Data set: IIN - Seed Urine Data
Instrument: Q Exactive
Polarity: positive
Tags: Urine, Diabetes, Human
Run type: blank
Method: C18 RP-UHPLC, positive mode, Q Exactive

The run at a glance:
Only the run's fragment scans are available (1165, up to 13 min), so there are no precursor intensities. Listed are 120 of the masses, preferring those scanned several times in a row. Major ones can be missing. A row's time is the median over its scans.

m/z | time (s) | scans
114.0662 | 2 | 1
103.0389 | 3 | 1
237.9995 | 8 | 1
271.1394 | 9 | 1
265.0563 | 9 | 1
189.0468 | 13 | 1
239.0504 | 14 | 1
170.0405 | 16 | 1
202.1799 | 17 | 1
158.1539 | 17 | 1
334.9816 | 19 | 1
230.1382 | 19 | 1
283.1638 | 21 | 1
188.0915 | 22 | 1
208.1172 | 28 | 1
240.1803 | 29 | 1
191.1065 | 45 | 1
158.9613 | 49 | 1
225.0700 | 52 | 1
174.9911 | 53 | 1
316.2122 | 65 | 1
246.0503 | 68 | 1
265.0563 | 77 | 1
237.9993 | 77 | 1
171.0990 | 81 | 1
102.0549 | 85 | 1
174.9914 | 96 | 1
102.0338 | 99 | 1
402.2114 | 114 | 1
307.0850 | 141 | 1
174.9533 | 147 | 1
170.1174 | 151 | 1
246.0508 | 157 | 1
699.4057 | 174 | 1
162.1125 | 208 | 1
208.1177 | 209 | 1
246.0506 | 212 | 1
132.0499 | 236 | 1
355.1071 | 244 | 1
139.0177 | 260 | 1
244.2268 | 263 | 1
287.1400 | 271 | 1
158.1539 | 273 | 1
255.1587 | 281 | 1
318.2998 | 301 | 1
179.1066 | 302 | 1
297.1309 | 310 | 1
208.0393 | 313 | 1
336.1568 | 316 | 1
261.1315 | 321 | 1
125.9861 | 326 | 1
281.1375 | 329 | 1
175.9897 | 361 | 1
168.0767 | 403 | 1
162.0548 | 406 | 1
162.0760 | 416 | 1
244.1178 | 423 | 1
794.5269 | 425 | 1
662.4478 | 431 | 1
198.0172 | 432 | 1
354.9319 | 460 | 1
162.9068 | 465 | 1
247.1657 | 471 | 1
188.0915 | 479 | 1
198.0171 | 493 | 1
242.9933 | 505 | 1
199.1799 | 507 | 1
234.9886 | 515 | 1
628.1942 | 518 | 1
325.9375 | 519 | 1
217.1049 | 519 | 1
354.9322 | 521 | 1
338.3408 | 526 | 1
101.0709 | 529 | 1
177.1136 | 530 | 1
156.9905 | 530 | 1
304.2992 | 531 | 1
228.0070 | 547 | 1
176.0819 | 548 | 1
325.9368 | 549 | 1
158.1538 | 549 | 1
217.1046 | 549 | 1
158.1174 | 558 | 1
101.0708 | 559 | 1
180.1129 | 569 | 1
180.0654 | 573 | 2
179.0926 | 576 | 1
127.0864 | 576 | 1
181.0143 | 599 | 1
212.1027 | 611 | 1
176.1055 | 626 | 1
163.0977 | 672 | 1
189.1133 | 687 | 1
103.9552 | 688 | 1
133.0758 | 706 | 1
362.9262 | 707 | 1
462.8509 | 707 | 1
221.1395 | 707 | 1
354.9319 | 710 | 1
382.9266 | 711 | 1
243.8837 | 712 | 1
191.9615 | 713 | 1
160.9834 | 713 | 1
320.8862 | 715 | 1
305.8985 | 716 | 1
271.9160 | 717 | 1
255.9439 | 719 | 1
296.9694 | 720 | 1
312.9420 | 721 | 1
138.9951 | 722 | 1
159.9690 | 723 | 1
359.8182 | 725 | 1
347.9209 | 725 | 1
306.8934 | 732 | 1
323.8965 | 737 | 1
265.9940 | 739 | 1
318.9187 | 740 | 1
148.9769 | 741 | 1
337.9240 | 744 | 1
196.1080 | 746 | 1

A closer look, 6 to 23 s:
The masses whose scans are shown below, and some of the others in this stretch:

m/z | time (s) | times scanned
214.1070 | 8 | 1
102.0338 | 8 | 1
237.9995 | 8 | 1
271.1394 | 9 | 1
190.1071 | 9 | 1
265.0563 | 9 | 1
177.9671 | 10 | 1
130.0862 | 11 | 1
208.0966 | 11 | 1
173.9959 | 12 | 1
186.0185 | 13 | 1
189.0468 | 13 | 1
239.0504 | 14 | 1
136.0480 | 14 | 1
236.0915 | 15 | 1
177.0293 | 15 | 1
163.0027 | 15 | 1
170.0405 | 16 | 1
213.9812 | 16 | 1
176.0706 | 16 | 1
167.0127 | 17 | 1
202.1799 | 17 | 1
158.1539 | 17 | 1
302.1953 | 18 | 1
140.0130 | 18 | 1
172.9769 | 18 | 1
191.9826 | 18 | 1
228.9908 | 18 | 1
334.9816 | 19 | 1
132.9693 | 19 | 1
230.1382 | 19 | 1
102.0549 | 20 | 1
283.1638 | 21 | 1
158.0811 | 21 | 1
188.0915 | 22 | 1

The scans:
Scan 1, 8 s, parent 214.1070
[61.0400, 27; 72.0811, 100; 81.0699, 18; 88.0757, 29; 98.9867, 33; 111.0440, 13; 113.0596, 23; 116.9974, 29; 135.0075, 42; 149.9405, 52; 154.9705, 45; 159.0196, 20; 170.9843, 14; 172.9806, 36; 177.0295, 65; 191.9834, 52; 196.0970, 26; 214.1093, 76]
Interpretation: Losses from the precursor: H2O to 196.0970. Fragments with one fitting formula: 113.0596 C6H9O2+, 111.0440 C6H7O2+, 88.0757 C4H10NO+, 81.0699 C6H9+, 72.0811 C4H10N+.

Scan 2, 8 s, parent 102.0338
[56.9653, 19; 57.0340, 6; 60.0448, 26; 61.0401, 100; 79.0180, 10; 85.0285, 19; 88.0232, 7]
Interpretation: No annotation.

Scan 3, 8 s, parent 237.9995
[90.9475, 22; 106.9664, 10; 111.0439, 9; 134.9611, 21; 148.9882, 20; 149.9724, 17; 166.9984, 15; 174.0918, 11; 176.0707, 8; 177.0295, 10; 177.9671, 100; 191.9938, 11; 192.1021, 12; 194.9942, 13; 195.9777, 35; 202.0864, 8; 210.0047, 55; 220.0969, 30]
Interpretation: Reads as inorganic or metal-containing ion.

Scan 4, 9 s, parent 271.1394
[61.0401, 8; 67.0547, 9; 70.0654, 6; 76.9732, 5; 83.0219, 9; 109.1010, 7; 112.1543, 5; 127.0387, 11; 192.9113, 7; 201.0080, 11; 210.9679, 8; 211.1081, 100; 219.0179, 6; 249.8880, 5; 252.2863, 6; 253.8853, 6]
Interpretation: Tentative formulas, best first: C11H19N4O4+ 0.21. Fragments with one fitting formula: 70.0654 C4H8N+, 67.0547 C5H7+.

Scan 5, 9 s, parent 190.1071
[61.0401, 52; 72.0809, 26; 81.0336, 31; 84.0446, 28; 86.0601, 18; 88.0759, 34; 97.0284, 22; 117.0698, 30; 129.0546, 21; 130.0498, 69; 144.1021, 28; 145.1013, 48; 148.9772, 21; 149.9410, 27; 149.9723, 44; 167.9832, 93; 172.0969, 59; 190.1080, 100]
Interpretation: Fragment formulas: 172.0969 C8H14NO3+, 130.0498 C5H8NO3+. The ion is C8H16NO4+.

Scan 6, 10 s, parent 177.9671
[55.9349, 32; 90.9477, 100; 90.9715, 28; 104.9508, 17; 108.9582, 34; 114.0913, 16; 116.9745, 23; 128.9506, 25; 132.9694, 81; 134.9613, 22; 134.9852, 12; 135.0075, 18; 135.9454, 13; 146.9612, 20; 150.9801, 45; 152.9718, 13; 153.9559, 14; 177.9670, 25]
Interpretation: Reads as inorganic or metal-containing ion.

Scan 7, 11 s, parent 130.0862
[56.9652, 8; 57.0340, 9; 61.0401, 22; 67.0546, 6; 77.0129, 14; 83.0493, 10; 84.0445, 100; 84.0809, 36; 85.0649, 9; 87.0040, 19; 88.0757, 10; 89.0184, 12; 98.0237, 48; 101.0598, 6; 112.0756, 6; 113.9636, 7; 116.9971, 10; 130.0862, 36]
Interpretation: Fragments: 84.0809 C5H10N+, 84.0445 C4H6NO+, 83.0493 C5H7O+. Ion C6H12NO2+, likely [M+H]+ of C6H11NO2; structure open.

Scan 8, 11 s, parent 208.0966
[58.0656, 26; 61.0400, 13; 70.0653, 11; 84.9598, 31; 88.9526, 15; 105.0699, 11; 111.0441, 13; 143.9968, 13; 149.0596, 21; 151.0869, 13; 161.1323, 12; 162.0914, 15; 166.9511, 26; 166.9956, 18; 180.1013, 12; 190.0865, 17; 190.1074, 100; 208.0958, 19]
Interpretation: Best ion formula, uncertain: C11H14NO3+. This spectrum alone may not be enough to confirm it. Much of the strong signal is not assigned to this ion.

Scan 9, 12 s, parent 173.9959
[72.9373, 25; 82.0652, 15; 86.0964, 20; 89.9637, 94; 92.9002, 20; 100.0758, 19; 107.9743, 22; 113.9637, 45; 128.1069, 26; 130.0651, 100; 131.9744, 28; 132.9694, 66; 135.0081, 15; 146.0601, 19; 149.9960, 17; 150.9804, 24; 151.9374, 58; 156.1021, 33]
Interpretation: Reads as iron adduct ion (FeC3H8N3O2+). This scan alone may not settle the call.

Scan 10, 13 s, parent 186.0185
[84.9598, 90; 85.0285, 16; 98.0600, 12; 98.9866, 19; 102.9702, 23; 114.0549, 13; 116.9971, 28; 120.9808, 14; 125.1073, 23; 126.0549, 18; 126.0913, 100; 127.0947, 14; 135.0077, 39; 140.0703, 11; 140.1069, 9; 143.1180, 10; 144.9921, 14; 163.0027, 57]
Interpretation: Unassigned.

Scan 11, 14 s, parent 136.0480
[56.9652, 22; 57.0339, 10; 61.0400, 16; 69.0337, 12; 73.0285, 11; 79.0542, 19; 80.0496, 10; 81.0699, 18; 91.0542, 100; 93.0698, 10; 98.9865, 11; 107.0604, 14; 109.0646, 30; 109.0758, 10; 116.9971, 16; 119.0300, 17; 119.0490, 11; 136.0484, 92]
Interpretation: Fragments with one fitting formula: 81.0699 C6H9+, 73.0285 C3H5O2+, 69.0337 C4H5O+, 57.0339 C3H5O+.

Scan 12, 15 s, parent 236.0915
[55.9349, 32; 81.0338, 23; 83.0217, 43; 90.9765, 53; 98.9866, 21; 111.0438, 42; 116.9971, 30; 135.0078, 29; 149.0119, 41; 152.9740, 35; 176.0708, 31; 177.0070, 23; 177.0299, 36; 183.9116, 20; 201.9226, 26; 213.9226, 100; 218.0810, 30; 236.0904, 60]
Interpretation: Assigned ions: 218.0810 C12H12NO3+, 176.0708 C10H10NO2+, 111.0438 C6H7O2+, 81.0338 C5H5O+. Best ion formula, uncertain: C12H14NO4+. Much of the strong signal is not assigned to this ion.

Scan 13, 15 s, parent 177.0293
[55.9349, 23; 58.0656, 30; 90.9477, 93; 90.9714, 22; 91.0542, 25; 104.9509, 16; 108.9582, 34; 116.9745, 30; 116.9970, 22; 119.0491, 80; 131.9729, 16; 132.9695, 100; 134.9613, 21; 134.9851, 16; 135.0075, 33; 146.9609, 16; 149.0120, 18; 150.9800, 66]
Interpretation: Reads as inorganic or metal-containing ion.

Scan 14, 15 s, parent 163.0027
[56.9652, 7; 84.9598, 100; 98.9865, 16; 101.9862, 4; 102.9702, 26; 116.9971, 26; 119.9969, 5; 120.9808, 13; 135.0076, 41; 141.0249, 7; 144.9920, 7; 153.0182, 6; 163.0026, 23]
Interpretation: Reads as calcium adduct ion (CaC3H6N3ONa+).

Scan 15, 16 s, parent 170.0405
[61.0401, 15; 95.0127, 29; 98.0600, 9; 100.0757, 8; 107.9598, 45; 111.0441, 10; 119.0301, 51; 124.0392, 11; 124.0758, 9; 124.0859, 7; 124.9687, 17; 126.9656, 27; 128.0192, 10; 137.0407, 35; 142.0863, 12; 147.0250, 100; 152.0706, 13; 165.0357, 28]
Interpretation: Fragments with one fitting formula: 111.0441 C6H7O2+, 98.0600 C5H8NO+, 95.0127 C5H3O2+.

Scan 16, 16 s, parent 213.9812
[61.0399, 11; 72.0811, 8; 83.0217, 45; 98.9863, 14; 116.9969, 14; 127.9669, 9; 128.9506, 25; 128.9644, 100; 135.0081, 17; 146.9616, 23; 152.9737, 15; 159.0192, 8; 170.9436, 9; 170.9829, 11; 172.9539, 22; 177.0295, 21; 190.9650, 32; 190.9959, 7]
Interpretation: Reads as inorganic or metal-containing ion.

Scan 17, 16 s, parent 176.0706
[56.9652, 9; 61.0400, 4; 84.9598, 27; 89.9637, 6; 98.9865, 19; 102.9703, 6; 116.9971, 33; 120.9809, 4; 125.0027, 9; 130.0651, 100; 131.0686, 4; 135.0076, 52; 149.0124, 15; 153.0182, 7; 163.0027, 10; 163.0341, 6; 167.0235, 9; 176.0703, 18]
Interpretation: [M+H]+ of C10H9NO2; best candidate, uncertain: Indole-3-acetic acid, O=C(O)Cc1c[nH]c2ccccc12.

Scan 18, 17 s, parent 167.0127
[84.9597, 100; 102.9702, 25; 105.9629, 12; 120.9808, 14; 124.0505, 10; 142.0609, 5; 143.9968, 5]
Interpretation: Reads as inorganic or metal-containing ion.

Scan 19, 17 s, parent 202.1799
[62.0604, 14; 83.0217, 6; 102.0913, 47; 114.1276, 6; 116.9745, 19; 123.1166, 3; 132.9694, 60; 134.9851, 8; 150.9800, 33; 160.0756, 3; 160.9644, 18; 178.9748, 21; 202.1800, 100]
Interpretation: Assigned ions: 123.1166 C9H15+, 114.1276 C7H16N+, 102.0913 C5H12NO+, 62.0604 C2H8NO+. Best ion formula, uncertain: C11H24NO2+.

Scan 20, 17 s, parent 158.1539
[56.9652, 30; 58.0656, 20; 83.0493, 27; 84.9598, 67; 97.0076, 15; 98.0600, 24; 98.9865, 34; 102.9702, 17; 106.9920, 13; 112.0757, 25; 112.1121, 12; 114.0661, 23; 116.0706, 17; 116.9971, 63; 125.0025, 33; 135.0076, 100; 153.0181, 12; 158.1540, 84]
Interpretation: The ion is C9H20NO+. This scan alone may not settle the call. Much of the strong signal is not assigned to this ion.

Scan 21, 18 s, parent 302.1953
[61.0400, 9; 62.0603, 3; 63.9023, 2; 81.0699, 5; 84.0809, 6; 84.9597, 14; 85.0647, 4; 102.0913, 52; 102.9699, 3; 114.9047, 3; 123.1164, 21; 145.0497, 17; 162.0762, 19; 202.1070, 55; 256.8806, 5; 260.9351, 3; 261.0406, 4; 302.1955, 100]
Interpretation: Fragments: 202.1070 C9H16NO4+, 162.0762 C6H12NO4+, 145.0497 C6H9O4+, 123.1164 C9H15+, 102.0913 C5H12NO+, 84.0809 C5H10N+. [M+H]+ of C15H27NO5; best candidate, uncertain: CC1(C)CC(O)CC(C)(C)N1CCOC(=O)CCC(=O)O.
Candidates for C15H27NO5 [M+H]+, with the chance of each: CC1(C)CC(O)CC(C)(C)N1CCOC(=O)CCC(=O)O 0.57 | CC1(C)CC(OC(=O)CCC(=O)O)CC(C)(C)N1CCO 0.05 | something else 0.38

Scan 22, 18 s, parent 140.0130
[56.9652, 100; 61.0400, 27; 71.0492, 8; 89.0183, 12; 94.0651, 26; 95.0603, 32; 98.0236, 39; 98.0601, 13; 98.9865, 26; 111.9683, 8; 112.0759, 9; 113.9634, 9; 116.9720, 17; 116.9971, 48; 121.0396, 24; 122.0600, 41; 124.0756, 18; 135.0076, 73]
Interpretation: Not annotated.

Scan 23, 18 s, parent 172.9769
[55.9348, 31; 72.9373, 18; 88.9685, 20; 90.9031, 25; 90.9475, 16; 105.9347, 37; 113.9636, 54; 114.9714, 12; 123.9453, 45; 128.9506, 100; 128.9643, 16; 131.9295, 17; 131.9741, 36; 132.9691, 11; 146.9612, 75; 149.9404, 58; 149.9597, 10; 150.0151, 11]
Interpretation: Reads as inorganic or metal-containing ion.

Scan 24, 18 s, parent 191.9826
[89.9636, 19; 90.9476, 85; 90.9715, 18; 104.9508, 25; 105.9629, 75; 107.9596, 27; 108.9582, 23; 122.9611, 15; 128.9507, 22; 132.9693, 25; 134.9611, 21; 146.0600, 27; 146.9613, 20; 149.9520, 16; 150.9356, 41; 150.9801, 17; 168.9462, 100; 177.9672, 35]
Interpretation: Reads as inorganic or metal-containing ion.

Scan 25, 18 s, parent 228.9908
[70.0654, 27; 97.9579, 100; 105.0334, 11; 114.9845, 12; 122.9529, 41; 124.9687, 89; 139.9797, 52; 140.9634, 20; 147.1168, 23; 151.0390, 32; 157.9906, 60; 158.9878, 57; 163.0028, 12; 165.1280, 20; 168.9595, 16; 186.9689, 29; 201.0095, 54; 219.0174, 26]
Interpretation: Unassigned.

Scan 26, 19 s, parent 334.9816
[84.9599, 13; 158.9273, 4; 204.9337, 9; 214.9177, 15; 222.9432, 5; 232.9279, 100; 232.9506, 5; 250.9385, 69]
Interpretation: Reads as inorganic or metal-containing ion.

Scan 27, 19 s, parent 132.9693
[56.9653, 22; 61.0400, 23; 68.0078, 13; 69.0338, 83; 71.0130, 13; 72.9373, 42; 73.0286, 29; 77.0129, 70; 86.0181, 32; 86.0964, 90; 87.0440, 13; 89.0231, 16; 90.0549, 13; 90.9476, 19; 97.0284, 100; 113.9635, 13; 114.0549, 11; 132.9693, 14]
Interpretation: Unassigned.

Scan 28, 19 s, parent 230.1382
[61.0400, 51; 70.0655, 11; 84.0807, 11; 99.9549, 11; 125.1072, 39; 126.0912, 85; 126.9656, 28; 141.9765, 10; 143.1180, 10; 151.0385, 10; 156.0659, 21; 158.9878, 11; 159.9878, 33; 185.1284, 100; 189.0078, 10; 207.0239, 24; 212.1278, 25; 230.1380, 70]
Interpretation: The ion is C11H20NO4+. This scan alone may not settle the call. Much of the strong signal is not assigned to this ion.

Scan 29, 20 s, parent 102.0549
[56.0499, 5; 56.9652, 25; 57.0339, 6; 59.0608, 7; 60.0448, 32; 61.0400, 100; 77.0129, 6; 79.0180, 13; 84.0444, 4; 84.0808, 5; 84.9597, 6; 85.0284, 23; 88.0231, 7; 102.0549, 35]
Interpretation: Fragments: 85.0284 C4H5O2+, 84.0444 C4H6NO+, 60.0448 C2H6NO+, 57.0339 C3H5O+, 56.0499 C3H6N+. Ion C4H8NO2+, likely [M+H]+ of C4H7NO2; structure open. Much of the strong signal is not assigned to this ion.

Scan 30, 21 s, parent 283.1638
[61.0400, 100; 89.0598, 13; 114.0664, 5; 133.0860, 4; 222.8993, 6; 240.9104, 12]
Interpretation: Tentative formulas, best first: C14H23N2O4+ 0.10. Fragments with one fitting formula: 89.0598 C4H9O2+.

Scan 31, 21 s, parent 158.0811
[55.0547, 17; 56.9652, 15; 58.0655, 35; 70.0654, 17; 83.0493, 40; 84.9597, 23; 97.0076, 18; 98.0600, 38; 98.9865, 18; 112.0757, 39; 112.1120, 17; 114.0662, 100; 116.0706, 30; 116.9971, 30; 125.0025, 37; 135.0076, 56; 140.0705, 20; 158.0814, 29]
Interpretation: Peaks explained: 112.0757 C6H10NO+, 98.0600 C5H8NO+, 83.0493 C5H7O+. Ion C7H12NO3+, likely [M+H]+ of C7H11NO3; structure open.

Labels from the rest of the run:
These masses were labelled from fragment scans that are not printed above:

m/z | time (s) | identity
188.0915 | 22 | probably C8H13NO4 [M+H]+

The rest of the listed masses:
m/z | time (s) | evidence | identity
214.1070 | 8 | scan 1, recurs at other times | unknown (perhaps background, or a peak's tail)
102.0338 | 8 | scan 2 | unknown
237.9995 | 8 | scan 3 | probably an inorganic or metal-containing ion
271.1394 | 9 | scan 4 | unknown
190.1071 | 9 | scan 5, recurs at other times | C8H16NO4+ (perhaps background, or a peak's tail)
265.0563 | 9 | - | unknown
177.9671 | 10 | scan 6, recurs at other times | probably an inorganic or metal-containing ion (perhaps background, or a peak's tail)
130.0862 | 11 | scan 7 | probably C6H11NO2 [M+H]+
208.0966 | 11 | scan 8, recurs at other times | tentatively C11H14NO3+ (the spectrum may be mixed) (perhaps background, or a peak's tail)
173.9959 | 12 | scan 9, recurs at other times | probably an iron adduct ion (perhaps background, or a peak's tail)
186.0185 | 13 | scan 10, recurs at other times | unknown (perhaps background, or a peak's tail)
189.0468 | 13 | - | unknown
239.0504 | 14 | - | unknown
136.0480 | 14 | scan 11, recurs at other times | unknown (perhaps background, or a peak's tail)
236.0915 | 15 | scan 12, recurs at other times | tentatively C12H14NO4+ (the spectrum may be mixed) (perhaps background, or a peak's tail)
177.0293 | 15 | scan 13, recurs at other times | probably an inorganic or metal-containing ion (perhaps background, or a peak's tail)
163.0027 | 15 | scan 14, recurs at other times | probably a calcium adduct ion (perhaps background, or a peak's tail)
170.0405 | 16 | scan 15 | unknown
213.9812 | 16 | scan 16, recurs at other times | probably an inorganic or metal-containing ion (perhaps background, or a peak's tail)
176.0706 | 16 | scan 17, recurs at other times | tentatively Indole-3-acetic acid, C10H9NO2 [M+H]+ (perhaps background, or a peak's tail)
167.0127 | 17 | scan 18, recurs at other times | probably an inorganic or metal-containing ion (perhaps background, or a peak's tail)
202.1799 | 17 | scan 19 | tentatively C11H24NO2+
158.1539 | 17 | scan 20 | probably C9H20NO+ (the spectrum may be mixed)
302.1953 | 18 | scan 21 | tentatively CC1(C)CC(O)CC(C)(C)N1CCOC(=O)CCC(=O)O, C15H27NO5 [M+H]+, usually a lab contaminant
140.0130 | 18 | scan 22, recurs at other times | unknown (perhaps background, or a peak's tail)
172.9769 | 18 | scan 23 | probably an inorganic or metal-containing ion
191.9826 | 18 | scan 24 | probably an inorganic or metal-containing ion
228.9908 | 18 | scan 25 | unknown
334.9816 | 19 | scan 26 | probably an inorganic or metal-containing ion
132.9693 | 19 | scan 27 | unknown
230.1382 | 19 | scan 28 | probably C11H20NO4+ (the spectrum may be mixed)
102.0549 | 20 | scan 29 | probably C4H7NO2 [M+H]+ (the spectrum may be mixed)
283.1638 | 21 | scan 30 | unknown
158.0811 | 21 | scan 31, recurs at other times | probably C7H11NO3 [M+H]+ (perhaps background, or a peak's tail)